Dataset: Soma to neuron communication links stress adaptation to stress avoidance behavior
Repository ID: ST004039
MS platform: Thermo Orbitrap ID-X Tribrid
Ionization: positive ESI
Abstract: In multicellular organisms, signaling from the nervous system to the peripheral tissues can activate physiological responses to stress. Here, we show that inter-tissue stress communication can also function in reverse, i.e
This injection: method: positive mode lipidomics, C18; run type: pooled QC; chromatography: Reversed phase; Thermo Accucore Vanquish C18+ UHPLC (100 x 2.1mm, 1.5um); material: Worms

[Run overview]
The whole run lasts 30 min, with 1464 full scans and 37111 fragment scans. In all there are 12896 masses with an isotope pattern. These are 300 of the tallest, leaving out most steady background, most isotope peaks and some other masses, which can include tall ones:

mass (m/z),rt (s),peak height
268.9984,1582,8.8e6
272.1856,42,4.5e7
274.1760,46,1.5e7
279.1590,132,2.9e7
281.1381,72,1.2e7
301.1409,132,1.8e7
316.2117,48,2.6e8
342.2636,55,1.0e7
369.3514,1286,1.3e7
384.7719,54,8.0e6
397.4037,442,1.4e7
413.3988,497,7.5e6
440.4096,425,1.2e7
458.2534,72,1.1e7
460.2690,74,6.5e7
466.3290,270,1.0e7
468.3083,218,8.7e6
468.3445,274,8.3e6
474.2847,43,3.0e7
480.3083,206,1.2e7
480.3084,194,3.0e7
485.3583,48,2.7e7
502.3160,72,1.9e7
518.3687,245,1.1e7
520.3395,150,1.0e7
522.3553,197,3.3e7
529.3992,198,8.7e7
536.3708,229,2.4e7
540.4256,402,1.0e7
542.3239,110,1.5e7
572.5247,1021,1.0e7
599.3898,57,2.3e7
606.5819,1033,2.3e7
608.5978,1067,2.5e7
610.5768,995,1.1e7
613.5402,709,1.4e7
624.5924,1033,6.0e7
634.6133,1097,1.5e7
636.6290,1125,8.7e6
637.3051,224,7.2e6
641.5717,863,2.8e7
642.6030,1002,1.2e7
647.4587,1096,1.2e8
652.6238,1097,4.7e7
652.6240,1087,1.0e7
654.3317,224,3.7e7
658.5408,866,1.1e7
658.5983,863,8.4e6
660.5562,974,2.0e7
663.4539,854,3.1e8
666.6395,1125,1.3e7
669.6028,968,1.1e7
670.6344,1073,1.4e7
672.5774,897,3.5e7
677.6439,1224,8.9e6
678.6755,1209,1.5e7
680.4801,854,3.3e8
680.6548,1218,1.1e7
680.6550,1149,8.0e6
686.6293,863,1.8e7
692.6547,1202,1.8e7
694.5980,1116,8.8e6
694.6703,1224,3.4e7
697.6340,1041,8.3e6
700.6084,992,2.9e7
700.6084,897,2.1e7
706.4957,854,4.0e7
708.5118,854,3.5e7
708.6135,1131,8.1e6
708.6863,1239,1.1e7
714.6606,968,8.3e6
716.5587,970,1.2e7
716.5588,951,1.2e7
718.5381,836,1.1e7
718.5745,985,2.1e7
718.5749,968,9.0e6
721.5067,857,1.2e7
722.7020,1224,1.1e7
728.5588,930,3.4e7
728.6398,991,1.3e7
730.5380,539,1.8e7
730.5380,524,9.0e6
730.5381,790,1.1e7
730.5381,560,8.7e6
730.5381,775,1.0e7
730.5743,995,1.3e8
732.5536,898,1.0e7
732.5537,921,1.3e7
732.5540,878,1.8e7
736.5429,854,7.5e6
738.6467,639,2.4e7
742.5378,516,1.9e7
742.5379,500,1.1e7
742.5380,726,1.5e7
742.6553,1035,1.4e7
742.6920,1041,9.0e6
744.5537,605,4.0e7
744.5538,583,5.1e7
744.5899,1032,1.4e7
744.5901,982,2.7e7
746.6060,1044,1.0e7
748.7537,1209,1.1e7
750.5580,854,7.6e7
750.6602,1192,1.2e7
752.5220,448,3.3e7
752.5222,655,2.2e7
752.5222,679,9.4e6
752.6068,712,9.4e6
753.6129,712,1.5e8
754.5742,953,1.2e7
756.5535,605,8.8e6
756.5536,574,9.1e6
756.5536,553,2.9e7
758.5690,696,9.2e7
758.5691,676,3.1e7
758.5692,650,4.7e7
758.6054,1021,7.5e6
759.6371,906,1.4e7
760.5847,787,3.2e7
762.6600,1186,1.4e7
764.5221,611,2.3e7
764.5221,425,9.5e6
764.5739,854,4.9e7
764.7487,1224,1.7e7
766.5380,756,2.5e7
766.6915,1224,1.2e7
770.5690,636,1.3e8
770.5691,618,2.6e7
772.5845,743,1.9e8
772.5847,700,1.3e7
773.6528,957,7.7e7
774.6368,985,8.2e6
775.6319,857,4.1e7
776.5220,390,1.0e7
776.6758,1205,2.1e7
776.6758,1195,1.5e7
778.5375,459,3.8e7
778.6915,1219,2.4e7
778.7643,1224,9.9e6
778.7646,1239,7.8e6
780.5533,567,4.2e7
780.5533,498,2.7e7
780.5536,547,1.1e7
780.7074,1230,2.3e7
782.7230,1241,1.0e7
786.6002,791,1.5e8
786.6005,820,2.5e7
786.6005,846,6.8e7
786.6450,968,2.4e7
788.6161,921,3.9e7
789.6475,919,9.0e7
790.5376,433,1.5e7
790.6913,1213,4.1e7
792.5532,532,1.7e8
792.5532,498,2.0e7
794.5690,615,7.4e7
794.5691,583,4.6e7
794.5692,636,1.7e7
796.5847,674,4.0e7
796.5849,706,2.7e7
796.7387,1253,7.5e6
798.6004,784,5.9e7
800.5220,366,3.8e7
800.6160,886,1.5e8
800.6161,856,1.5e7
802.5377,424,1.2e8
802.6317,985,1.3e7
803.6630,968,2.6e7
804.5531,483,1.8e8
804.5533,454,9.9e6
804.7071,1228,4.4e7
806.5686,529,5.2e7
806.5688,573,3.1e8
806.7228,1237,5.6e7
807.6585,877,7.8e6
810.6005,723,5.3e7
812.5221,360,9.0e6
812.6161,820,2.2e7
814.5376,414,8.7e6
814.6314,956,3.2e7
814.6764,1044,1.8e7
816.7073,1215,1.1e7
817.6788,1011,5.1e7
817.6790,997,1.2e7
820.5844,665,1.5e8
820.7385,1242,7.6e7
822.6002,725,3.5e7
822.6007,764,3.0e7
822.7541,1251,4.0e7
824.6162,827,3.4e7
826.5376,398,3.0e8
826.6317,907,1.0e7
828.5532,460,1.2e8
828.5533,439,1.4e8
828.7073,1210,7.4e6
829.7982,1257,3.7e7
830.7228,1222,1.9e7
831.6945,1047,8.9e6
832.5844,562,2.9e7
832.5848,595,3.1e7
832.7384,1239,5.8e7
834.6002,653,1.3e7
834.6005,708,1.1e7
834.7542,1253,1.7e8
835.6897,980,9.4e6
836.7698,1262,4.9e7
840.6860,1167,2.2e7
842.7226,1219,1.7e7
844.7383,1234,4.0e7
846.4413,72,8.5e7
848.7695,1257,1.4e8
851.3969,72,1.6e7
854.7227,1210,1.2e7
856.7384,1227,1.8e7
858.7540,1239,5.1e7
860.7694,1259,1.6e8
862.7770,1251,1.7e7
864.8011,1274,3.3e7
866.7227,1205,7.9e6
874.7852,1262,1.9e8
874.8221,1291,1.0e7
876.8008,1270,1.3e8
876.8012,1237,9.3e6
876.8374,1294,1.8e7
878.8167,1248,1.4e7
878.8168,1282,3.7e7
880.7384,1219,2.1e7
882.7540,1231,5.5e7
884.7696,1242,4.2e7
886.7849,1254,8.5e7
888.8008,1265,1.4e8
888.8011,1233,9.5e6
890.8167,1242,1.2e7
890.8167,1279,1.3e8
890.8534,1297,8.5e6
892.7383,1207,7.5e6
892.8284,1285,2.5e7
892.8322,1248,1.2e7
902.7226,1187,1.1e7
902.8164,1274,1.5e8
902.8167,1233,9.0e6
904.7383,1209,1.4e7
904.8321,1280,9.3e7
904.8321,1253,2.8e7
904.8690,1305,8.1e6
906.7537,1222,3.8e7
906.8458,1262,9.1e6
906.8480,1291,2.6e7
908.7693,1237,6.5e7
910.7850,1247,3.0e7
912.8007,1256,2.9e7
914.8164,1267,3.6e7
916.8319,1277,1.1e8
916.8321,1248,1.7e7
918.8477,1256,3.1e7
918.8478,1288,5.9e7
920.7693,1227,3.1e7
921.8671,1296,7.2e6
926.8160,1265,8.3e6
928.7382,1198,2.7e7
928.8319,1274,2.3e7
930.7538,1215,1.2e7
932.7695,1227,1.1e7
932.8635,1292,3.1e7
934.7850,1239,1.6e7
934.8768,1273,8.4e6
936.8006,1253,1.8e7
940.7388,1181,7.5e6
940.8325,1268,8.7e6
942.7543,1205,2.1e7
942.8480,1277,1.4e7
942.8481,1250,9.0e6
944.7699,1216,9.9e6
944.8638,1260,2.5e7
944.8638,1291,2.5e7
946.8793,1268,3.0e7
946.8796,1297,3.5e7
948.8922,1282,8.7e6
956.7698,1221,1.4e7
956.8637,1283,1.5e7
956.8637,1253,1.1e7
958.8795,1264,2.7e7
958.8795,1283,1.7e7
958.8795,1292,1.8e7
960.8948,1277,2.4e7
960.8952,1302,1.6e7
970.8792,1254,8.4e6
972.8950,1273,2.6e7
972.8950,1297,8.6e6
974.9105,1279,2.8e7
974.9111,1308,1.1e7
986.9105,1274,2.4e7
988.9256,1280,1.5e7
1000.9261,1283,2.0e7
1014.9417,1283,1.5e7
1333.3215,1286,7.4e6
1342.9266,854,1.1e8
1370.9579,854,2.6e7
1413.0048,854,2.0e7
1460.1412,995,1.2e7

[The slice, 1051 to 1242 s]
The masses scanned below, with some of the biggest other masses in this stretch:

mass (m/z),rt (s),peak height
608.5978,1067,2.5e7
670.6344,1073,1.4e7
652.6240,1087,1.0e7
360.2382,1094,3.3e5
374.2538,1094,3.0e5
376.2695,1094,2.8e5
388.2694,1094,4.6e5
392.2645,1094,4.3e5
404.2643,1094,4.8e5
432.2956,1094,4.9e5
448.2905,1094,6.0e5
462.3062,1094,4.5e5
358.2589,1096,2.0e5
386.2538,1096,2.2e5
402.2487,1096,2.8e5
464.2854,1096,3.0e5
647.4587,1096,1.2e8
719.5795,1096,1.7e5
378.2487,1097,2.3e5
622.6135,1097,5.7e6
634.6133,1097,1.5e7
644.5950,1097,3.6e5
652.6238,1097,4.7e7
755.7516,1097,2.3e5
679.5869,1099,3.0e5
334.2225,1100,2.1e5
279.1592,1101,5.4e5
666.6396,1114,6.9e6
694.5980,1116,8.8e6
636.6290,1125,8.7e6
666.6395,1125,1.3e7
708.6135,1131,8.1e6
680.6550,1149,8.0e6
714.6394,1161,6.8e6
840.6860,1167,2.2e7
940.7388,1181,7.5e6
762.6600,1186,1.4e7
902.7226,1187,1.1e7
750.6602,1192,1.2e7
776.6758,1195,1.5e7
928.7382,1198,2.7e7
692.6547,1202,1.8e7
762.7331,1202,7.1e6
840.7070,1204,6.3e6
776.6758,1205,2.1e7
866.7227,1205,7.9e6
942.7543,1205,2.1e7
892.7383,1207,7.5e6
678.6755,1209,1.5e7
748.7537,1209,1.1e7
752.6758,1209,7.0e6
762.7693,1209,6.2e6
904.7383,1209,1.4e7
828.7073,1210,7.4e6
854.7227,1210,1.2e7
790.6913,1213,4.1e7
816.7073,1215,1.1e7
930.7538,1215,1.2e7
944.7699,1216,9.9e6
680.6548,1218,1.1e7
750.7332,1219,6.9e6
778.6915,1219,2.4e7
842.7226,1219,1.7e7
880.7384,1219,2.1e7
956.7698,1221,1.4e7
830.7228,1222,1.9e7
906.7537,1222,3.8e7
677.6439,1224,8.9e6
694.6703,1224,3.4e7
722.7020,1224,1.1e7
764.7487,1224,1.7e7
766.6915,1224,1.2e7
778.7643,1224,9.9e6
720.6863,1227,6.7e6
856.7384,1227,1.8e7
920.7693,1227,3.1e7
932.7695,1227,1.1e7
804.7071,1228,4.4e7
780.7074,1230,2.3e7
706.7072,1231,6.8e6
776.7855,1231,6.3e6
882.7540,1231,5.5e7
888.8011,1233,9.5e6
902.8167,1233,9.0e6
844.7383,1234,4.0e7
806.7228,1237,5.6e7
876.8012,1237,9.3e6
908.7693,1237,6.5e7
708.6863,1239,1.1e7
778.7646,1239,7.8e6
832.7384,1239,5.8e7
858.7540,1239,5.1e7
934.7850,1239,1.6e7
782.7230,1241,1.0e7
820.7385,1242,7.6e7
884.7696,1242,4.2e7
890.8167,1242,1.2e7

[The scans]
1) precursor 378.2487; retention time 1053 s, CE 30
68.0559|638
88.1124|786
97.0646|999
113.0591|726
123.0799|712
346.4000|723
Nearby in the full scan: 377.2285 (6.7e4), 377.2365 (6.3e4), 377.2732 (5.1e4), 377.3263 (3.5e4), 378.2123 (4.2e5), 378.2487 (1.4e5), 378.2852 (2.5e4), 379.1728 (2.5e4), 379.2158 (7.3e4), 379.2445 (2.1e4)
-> The ion is C18H36NO7+. This scan alone may not settle the call. The spectrum may be mixed.
Peak formulas, by exact mass: 123.0799 = C8H11O+; 113.0591 = C6H9O2+; 97.0646 = C6H9O+; 88.1124 = C5H14N+

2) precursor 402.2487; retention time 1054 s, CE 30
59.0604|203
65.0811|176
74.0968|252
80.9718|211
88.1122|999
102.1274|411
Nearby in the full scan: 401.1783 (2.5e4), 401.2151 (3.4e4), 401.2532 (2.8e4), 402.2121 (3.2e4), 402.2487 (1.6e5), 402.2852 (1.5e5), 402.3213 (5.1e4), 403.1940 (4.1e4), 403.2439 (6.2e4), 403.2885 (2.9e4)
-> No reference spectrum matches. No formula scored well. Small ions: 102.1274 C6H16N+, 88.1122 C5H14N+, 74.0968 C4H12N+, 59.0604 C2H7N2+. The spectrum may be mixed.

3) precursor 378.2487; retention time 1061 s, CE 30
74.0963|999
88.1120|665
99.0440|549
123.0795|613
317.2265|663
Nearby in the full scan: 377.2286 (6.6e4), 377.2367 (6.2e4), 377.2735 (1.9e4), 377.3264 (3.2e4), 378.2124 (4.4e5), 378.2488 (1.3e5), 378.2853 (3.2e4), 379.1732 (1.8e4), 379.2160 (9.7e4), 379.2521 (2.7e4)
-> Tentative composition C18H36NO7+. The spectrum may be mixed.
Peak formulas, by exact mass: 123.0795 = C8H11O+; 99.0440 = C5H7O2+; 88.1120 = C5H14N+; 74.0963 = C4H12N+

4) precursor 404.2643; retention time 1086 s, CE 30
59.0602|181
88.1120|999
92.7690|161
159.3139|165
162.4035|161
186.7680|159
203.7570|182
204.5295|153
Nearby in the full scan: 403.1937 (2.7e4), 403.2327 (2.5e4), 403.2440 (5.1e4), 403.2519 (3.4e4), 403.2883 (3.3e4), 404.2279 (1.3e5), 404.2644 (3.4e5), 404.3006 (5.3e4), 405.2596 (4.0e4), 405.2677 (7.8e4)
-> Tentative composition C20H38NO7+. This scan alone may not settle the call. Much of the strong signal is not assigned to this ion.

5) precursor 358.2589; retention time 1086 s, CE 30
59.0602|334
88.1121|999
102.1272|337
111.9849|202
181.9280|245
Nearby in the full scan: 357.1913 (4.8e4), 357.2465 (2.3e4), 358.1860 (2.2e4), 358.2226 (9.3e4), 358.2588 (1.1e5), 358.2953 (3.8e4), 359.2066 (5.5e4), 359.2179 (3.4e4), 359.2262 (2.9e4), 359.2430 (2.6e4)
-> Tentative composition C19H36NO5+. This ion alone may not settle the call. The spectrum may be mixed.
Peak formulas, by exact mass: 102.1272 = C6H16N+; 88.1121 = C5H14N+

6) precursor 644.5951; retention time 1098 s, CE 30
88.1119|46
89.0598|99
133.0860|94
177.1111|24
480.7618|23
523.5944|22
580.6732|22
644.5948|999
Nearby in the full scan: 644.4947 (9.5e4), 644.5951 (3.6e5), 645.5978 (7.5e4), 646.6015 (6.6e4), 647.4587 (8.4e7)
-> A weak lead: Cer 40:1;O2, C40H79NO3, [M+Na]+.
Peak formulas, by exact mass: 644.5948 = precursor; 88.1119 = C5H14N+

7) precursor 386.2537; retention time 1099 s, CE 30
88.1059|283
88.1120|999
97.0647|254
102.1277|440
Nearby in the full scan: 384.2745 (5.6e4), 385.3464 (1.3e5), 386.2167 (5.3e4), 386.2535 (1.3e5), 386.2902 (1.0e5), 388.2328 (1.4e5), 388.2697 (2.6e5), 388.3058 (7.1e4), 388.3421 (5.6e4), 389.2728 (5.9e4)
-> Tentative composition C20H36NO6+. The spectrum may be mixed.
Peak formulas, by exact mass: 102.1277 = C6H16N+; 97.0647 = C6H9O+; 88.1120 = C5H14N+

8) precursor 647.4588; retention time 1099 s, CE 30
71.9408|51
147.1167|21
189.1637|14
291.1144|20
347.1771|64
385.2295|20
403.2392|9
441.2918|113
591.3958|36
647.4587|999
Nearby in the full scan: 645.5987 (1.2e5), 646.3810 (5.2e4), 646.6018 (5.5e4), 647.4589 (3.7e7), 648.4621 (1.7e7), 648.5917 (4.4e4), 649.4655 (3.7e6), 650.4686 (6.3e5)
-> [M+H]+ of C42H63O3P; best candidate, uncertain: Irgafos 168, CC(C)(C)c1ccc(OP(Oc2ccc(C(C)(C)C)cc2C(C)(C)C)Oc2ccc(C(C)(C)C)cc2C(C)(C)C)c(C(C)(C)C)c1.
Peak formulas, by exact mass: 647.4587 = precursor; 591.3958 = C38H56O3P+ (loss of C4H8); 403.2392 = C24H36O3P+; 347.1771 = C20H28O3P+; 291.1144 = C16H20O3P+; 189.1637 = C14H21+; 147.1167 = C11H15+
Chance of each structure for C42H63O3P [M+H]+: Irgafos 168, CC(C)(C)c1ccc(OP(Oc2ccc(C(C)(C)C)cc2C(C)(C)C)Oc2ccc(C(C)(C)C)cc2C(C)(C)C)c(C(C)(C)C)c1 (0.60); tris(3,5-ditert-butylphenyl) phosphite, CC(C)(C)c1cc(OP(Oc2cc(C(C)(C)C)cc(C(C)(C)C)c2)Oc2cc(C(C)(C)C)cc(C(C)(C)C)c2)cc(C(C)(C)C)c1 (0.04); other (0.36)

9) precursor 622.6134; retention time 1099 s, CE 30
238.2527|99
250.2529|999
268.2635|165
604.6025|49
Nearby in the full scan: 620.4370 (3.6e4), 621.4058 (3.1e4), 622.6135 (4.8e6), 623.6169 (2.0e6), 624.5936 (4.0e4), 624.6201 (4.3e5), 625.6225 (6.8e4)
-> Appears at about the same time as scan 6, and together they fit one molecule, C40H79NO3, as [M+Na]+ there and [M+H]+ here. That would make the ion C40H80NO3+.
Peak formulas, by exact mass: 604.6025 = C40H78NO2+ (loss of H2O); 268.2635 = C17H34NO+; 250.2529 = C17H32N+; 238.2527 = C16H32N+

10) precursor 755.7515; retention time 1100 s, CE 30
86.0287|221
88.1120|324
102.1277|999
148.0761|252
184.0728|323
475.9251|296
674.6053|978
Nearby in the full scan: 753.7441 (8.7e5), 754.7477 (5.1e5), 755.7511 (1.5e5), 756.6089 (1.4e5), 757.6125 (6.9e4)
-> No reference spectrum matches. No formula scored well. Small ions: 102.1277 C6H16N+, 88.1120 C5H14N+.

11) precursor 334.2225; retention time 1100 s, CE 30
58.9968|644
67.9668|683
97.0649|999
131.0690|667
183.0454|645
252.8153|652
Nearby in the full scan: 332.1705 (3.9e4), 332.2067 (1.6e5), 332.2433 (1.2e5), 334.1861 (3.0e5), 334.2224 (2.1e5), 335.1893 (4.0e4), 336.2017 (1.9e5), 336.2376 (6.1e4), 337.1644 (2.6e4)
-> Tentative composition C16H32NO6+. This scan alone may not settle the call. The spectrum may be mixed.

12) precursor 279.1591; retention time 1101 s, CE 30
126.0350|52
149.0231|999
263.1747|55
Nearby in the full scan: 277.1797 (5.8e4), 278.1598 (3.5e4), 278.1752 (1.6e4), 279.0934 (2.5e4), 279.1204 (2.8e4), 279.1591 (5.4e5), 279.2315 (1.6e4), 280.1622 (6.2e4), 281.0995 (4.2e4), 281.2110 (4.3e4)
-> Tentative composition C16H23O4+.
Peak formulas, by exact mass: 149.0231 = C8H5O3+
Chance of each structure for C16H22O4 [M+H]+: Dibutyl phthalate, CCCCOC(=O)c1ccccc1C(=O)OCCCC (0.26); Diisobutyl phthalate, CC(C)COC(=O)c1ccccc1C(=O)OCC(C)C (0.04); other (0.70)

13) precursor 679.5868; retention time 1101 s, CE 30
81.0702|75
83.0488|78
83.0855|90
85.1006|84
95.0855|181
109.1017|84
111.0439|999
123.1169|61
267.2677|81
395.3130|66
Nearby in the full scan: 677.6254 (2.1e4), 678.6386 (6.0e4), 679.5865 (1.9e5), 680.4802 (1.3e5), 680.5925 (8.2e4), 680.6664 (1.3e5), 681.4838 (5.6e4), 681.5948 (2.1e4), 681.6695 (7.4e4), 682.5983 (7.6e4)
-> Tentative composition C42H79O6+.
Peak formulas, by exact mass: 267.2677 = C18H35O+; 123.1169 = C9H15+; 111.0439 = C6H7O2+; 109.1017 = C8H13+; 95.0855 = C7H11+; 85.1006 = C6H13+; 83.0855 = C6H11+; 83.0488 = C5H7O+; 81.0702 = C6H9+
Chance of each structure: CCCCCCCCCCCCCCCCCC(=O)OC1COC2C(OC(=O)CCCCCCCCCCCCCCCCC)COC12 as [M+H]+ (0.18); CCCCCCCCCCCCCCCCCC(=O)OCC1OCC(O)C(OC(=O)CCCCCCCCCCCCCCCCC)C1O as [M+H-H2O]+ (0.07); CCCCCCCCCCCCCCCCCC(=O)OC(CO)C1OCC(O)C1OC(=O)CCCCCCCCCCCCCCCCC as [M+H-H2O]+ (0.05); CC(C)CCCCCCCCCCCCCCC(=O)OC(CO)C1OCC(O)C1OC(=O)CCCCCCCCCCCCCCC(C)C as [M+H-H2O]+ (0.04); other (0.66)

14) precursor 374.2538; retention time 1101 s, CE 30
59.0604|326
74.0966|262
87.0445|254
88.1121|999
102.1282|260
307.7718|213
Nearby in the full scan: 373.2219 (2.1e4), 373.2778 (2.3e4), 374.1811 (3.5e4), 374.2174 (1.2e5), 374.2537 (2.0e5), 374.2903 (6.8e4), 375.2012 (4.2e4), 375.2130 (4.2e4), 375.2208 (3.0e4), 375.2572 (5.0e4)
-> Tentative composition C19H36NO6+. This scan alone may not settle the call. The spectrum may be mixed.
Peak formulas, by exact mass: 102.1282 = C6H16N+; 88.1121 = C5H14N+; 87.0445 = C4H7O2+; 74.0966 = C4H12N+

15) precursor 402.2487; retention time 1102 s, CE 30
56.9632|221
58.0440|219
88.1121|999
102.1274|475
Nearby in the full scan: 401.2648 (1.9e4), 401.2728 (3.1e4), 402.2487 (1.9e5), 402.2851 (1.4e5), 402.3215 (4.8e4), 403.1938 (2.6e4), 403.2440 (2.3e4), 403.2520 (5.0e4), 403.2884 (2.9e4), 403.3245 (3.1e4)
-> Tentative composition C20H36NO7+. This ion alone may not settle the call. The spectrum may be mixed.
Peak formulas, by exact mass: 102.1274 = C6H16N+; 88.1121 = C5H14N+

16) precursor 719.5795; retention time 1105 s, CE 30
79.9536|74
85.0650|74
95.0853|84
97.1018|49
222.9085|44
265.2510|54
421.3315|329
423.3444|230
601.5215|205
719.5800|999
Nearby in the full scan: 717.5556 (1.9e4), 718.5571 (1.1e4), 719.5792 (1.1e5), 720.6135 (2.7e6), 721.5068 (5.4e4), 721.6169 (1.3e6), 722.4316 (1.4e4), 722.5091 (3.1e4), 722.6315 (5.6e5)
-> C42H80NaO7+; most likely C42H80O7 as [M+Na]+. No structure assigned. This ion alone may not settle the call.
Peak formulas, by exact mass: 719.5800 = precursor; 423.3444 = C24H48NaO4+; 421.3315 = C26H45O4+; 97.1018 = C7H13+; 95.0853 = C7H11+; 85.0650 = C5H9O+

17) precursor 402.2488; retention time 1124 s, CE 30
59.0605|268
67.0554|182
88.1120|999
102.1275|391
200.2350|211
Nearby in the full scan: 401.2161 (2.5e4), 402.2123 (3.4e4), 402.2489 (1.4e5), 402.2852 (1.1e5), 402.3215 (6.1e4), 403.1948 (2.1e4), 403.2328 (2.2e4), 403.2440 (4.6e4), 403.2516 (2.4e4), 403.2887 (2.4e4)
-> Tentative composition C20H36NO7+. This scan alone may not settle the call. The spectrum may be mixed.
Peak formulas, by exact mass: 102.1275 = C6H16N+; 88.1120 = C5H14N+

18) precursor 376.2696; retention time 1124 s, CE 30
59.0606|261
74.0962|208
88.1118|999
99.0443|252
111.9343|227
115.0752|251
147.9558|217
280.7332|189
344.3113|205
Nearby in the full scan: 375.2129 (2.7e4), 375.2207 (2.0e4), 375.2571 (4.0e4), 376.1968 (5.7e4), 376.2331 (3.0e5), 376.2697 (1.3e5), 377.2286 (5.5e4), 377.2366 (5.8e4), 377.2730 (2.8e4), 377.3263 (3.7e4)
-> Tentative composition C19H38NO6+. This scan alone may not settle the call. The spectrum may be mixed.
Peak formulas, by exact mass: 115.0752 = C6H11O2+; 99.0443 = C5H7O2+; 88.1118 = C5H14N+; 74.0962 = C4H12N+

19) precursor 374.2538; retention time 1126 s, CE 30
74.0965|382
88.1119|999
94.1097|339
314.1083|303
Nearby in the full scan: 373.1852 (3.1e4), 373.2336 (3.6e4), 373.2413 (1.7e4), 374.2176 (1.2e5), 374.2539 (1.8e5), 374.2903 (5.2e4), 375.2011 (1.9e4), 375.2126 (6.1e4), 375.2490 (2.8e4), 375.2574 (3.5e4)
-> Tentative composition C19H36NO6+. This scan alone may not settle the call. The spectrum may be mixed.
Peak formulas, by exact mass: 88.1119 = C5H14N+; 74.0965 = C4H12N+

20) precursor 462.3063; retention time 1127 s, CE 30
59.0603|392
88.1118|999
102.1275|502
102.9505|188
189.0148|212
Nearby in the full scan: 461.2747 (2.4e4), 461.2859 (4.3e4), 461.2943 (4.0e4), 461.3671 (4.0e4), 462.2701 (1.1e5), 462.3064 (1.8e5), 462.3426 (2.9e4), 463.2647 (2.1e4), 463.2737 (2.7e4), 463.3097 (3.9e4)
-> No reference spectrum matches. No formula scored well. Small ions: 102.1275 C6H16N+, 88.1118 C5H14N+, 59.0603 C2H7N2+.

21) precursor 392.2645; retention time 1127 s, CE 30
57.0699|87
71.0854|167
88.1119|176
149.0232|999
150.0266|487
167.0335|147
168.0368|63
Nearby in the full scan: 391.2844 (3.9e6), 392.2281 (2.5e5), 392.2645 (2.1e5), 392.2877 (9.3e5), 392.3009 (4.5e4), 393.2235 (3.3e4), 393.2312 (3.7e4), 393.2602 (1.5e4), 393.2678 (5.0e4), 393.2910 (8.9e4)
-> Tentative composition C19H38NO7+. This ion alone may not settle the call. The spectrum may be mixed.
Peak formulas, by exact mass: 167.0335 = C8H7O4+; 149.0232 = C8H5O3+; 88.1119 = C5H14N+; 71.0854 = C5H11+; 57.0699 = C4H9+

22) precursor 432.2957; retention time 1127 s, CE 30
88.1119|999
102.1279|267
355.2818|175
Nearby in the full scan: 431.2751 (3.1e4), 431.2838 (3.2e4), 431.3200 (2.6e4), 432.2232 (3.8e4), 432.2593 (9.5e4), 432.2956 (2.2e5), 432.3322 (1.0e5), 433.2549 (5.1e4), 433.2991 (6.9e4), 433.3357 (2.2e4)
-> Tentative composition C22H42NO7+. The spectrum may be mixed.
Peak formulas, by exact mass: 102.1279 = C6H16N+; 88.1119 = C5H14N+

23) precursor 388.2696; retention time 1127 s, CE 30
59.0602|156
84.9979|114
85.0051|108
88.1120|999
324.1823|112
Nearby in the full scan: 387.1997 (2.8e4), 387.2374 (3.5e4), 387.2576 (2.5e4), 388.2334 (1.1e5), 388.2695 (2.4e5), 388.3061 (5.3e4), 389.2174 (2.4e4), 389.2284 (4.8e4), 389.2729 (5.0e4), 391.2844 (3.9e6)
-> Tentative composition C20H38NO6+. This scan alone may not settle the call.
Peak formulas, by exact mass: 88.1120 = C5H14N+

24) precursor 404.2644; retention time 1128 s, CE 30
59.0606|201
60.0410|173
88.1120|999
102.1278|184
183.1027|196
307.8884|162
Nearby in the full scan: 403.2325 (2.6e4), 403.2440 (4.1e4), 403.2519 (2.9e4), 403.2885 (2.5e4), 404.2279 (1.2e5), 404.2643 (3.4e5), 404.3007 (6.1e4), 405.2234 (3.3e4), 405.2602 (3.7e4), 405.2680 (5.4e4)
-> Tentative composition C20H38NO7+. This scan alone may not settle the call.
Peak formulas, by exact mass: 102.1278 = C6H16N+; 88.1120 = C5H14N+

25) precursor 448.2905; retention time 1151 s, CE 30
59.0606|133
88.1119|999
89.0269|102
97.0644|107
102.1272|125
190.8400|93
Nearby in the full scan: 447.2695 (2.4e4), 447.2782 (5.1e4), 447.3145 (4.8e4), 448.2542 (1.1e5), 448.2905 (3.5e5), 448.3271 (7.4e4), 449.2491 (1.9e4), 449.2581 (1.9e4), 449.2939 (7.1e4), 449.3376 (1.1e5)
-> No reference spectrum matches. No formula scored well. Small ions: 102.1272 C6H16N+, 97.0644 C6H9O+, 88.1119 C5H14N+, 59.0606 C2H7N2+.

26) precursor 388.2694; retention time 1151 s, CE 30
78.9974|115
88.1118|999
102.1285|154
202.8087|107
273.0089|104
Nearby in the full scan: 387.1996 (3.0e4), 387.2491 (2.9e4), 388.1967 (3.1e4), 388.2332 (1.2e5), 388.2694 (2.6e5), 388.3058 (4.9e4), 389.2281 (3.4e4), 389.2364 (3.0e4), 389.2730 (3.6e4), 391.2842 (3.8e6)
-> Tentative composition C20H38NO6+. This scan alone may not settle the call.
Peak formulas, by exact mass: 102.1285 = C6H16N+; 88.1118 = C5H14N+

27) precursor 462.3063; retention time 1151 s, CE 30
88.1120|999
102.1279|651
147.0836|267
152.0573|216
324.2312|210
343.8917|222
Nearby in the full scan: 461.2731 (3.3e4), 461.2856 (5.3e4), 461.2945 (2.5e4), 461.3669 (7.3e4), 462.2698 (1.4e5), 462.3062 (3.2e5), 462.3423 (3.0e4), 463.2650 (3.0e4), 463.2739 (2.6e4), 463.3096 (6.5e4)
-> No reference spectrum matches. No formula scored well. Small ions: 102.1279 C6H16N+, 88.1120 C5H14N+.

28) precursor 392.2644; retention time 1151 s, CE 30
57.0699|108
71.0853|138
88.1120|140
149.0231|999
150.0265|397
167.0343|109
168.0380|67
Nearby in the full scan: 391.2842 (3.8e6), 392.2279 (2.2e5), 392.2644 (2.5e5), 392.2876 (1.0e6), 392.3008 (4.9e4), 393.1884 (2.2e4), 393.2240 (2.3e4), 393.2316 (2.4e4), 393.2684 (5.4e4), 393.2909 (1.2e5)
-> Tentative composition C19H38NO7+. This ion alone may not settle the call. The spectrum may be mixed.
Peak formulas, by exact mass: 167.0343 = C8H7O4+; 149.0231 = C8H5O3+; 88.1120 = C5H14N+; 71.0853 = C5H11+; 57.0699 = C4H9+

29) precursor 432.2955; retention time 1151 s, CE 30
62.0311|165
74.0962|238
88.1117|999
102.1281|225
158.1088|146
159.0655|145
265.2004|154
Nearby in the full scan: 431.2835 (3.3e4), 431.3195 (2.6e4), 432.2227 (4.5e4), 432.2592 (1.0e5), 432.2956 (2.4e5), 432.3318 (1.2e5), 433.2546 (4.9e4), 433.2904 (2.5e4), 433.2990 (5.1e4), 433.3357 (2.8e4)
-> Tentative composition C22H42NO7+. The spectrum may be mixed.
Peak formulas, by exact mass: 265.2004 = C13H29O5+; 159.0655 = C7H11O4+; 158.1088 = C12H14+•; 102.1281 = C6H16N+; 88.1117 = C5H14N+; 74.0962 = C4H12N+
Chance of each structure for C22H38O7 [M+NH4]+: Ascorbyl palmitate, CCCCCCCCCCCCCCCC(=O)OCC(O)C1OC(=O)C(O)=C1O (0.14); other (0.86)

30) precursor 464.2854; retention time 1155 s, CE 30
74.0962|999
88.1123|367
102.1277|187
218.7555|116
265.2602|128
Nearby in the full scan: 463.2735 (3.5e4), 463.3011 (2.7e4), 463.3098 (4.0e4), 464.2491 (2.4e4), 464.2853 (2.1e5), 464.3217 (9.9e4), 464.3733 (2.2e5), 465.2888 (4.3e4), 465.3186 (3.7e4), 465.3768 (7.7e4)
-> Tentative composition C22H42NO9+. This ion alone may not settle the call. The spectrum may be mixed.
Peak formulas, by exact mass: 102.1277 = C6H16N+; 88.1123 = C5H14N+; 74.0962 = C4H12N+

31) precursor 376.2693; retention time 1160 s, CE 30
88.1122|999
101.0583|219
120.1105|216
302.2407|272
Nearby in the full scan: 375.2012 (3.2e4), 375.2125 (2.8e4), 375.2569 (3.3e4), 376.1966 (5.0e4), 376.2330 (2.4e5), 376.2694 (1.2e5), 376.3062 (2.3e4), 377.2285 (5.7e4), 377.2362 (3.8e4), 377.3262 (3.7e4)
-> Tentative composition C19H38NO6+. The spectrum may be mixed.
Peak formulas, by exact mass: 88.1122 = C5H14N+

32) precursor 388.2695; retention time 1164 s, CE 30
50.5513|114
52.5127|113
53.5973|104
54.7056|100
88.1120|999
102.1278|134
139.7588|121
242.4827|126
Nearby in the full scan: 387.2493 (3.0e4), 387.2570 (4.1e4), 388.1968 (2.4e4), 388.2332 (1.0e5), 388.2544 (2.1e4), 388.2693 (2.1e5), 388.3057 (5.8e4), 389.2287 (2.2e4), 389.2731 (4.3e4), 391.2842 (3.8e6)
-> Tentative composition C20H38NO6+. This scan alone may not settle the call.
Peak formulas, by exact mass: 102.1278 = C6H16N+; 88.1120 = C5H14N+
Chance of each structure for C20H34O6 [M+NH4]+: TXB2, CCCCCC(O)C=CC1OC(O)CC(O)C1CC=CCCCC(=O)O (0.10); other (0.90)

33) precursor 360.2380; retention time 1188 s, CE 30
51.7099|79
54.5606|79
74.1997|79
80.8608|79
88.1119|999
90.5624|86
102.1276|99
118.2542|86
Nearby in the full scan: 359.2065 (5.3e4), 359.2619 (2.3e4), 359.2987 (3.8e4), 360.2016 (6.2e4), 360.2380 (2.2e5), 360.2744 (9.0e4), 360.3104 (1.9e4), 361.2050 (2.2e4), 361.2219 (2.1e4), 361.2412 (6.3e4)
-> Tentative composition C18H34NO6+.
Peak formulas, by exact mass: 102.1276 = C6H16N+; 88.1119 = C5H14N+

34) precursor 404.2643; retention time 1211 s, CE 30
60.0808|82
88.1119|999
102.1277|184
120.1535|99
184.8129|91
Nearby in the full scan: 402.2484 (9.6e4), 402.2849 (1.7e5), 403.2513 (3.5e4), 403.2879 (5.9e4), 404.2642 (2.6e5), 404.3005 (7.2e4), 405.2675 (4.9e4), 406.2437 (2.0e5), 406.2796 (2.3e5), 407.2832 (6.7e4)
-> Tentative composition C20H38NO7+. This scan alone may not settle the call.
Peak formulas, by exact mass: 102.1277 = C6H16N+; 88.1119 = C5H14N+; 60.0808 = C3H10N+

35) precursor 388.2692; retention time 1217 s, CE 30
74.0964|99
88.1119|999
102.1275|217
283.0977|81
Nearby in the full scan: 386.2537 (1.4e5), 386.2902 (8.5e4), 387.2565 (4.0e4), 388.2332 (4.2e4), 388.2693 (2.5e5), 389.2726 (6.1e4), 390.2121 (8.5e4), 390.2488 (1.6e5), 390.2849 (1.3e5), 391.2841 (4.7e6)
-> Tentative composition C20H38NO6+. This scan alone may not settle the call.
Peak formulas, by exact mass: 102.1275 = C6H16N+; 88.1119 = C5H14N+; 74.0964 = C4H12N+

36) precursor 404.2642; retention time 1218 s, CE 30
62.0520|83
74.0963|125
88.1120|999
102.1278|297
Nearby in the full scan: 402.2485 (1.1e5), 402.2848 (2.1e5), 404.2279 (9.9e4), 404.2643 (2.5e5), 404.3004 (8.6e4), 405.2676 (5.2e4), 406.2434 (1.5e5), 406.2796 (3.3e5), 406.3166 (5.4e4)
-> Tentative composition C20H38NO7+. This scan alone may not settle the call.
Peak formulas, by exact mass: 102.1278 = C6H16N+; 88.1120 = C5H14N+; 74.0963 = C4H12N+

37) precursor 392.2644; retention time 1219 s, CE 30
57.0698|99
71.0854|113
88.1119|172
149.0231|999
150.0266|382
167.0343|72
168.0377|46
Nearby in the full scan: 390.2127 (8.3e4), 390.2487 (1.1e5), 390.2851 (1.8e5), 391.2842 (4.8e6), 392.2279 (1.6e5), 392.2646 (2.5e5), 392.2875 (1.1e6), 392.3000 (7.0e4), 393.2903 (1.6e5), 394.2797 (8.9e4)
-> Tentative composition C19H38NO7+. This ion alone may not settle the call. The spectrum may be mixed.
Peak formulas, by exact mass: 167.0343 = C8H7O4+; 149.0231 = C8H5O3+; 88.1119 = C5H14N+; 71.0854 = C5H11+; 57.0698 = C4H9+

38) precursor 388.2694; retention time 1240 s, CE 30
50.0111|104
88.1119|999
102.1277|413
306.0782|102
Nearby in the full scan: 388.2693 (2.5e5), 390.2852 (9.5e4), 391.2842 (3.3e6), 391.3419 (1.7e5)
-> Tentative composition C20H38NO6+. This scan alone may not settle the call.
Peak formulas, by exact mass: 102.1277 = C6H16N+; 88.1119 = C5H14N+

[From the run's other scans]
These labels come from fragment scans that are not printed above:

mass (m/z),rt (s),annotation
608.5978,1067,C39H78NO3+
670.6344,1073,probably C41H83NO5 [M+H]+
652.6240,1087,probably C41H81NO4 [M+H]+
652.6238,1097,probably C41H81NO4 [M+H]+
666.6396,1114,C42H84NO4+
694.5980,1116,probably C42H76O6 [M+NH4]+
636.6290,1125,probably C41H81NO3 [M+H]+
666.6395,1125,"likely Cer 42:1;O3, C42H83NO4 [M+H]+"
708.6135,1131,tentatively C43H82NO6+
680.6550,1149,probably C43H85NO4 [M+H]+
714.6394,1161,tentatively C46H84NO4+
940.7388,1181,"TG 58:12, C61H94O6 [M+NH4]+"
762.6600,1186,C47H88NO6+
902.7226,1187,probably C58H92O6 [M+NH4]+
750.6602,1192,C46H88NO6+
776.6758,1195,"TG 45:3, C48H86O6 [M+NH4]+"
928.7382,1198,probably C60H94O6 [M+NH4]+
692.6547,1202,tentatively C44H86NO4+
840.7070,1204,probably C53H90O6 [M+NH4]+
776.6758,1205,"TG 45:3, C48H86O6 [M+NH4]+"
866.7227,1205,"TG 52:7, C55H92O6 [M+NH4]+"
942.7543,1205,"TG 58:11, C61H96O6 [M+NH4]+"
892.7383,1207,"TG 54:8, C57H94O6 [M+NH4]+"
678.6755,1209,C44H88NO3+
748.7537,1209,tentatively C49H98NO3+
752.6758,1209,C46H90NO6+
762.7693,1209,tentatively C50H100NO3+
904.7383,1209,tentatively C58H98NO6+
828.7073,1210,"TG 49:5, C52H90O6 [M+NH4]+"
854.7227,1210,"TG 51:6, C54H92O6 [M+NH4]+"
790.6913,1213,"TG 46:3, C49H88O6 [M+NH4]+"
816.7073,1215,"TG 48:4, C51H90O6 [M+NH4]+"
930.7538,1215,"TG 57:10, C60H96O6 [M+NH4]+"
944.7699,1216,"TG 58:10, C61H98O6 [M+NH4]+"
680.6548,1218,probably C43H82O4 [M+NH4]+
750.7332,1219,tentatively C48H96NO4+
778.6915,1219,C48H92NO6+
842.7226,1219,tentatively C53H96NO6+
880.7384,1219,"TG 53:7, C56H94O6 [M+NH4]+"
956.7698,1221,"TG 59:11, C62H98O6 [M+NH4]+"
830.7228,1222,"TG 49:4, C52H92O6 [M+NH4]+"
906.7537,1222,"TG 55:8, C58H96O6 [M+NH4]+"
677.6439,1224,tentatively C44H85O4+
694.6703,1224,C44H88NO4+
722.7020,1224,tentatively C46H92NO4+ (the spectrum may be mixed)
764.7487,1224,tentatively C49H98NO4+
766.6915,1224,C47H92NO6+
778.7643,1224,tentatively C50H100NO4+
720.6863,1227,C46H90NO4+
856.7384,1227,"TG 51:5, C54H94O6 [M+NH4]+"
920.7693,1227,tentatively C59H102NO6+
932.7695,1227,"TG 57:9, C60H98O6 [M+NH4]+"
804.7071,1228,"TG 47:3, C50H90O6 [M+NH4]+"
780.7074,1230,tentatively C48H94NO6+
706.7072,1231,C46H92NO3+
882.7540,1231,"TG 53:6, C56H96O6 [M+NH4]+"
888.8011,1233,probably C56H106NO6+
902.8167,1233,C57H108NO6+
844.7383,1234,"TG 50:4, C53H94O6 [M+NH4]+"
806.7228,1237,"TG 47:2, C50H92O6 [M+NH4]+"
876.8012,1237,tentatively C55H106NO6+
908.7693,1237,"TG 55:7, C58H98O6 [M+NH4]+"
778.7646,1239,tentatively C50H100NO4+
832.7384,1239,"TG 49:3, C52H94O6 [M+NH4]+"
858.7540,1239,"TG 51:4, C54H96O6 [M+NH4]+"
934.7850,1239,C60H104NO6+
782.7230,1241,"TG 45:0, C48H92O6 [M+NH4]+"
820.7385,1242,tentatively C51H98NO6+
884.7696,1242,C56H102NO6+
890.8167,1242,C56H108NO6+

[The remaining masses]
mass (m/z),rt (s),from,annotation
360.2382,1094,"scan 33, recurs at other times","tentatively C18H34NO6+ (perhaps background, or a peak's tail)"
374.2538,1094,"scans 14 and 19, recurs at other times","tentatively C19H36NO6+ (the spectrum may be mixed) (perhaps background, or a peak's tail)"
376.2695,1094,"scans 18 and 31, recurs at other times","tentatively C19H38NO6+ (the spectrum may be mixed) (perhaps background, or a peak's tail)"
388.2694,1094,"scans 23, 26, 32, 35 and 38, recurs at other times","tentatively C20H38NO6+ (perhaps background, or a peak's tail)"
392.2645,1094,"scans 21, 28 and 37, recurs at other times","tentatively C19H38NO7+ (the spectrum may be mixed) (perhaps background, or a peak's tail)"
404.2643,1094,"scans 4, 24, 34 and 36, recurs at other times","tentatively C20H38NO7+ (the spectrum may be mixed) (perhaps background, or a peak's tail)"
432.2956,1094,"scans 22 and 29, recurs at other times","tentatively C22H42NO7+ (the spectrum may be mixed) (perhaps background, or a peak's tail)"
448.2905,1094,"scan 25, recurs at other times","no label (perhaps background, or a peak's tail)"
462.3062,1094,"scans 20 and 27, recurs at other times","no label (perhaps background, or a peak's tail)"
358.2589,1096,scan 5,tentatively C19H36NO5+ (the spectrum may be mixed)
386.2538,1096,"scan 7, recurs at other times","tentatively C20H36NO6+ (the spectrum may be mixed) (perhaps background, or a peak's tail)"
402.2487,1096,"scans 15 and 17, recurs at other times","tentatively C20H36NO7+ (the spectrum may be mixed) (perhaps background, or a peak's tail)"
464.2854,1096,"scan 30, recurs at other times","tentatively C22H42NO9+ (the spectrum may be mixed) (perhaps background, or a peak's tail)"
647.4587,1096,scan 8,"tentatively Irgafos 168, C42H63O3P [M+H]+, usually a lab contaminant"
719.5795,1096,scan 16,probably C42H80O7 [M+Na]+
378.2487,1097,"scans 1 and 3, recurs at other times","probably C18H36NO7+ (the spectrum may be mixed) (perhaps background, or a peak's tail)"
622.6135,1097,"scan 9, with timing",probably [M+H]+ of the molecule that gives 644.5950 (tentatively Cer 40:1;O2)
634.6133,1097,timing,probably [M+H-H2O]+ of the molecule that gives 652.6238 (C41H81NO4)
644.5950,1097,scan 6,"tentatively Cer 40:1;O2, C40H79NO3 [M+Na]+"
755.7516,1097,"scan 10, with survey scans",probably an isotope peak of 753.7439
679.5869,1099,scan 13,tentatively C42H79O6+
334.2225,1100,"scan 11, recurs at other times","tentatively C16H32NO6+ (the spectrum may be mixed) (perhaps background, or a peak's tail)"
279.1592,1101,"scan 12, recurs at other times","tentatively C16H23O4+ (perhaps background, or a peak's tail)"
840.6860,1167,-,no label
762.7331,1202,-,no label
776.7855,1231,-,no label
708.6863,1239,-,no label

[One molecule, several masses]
- At 1097 s, 2 masses probably come from one molecule, tentatively Cer 40:1;O2 (C40H79NO3): 644.5950 [M+Na]+ and 622.6135 [M+H]+.
- At 1097 s, 2 masses probably come from one molecule, C41H81NO4: 652.6238 [M+H]+ and 634.6133 [M+H-H2O]+.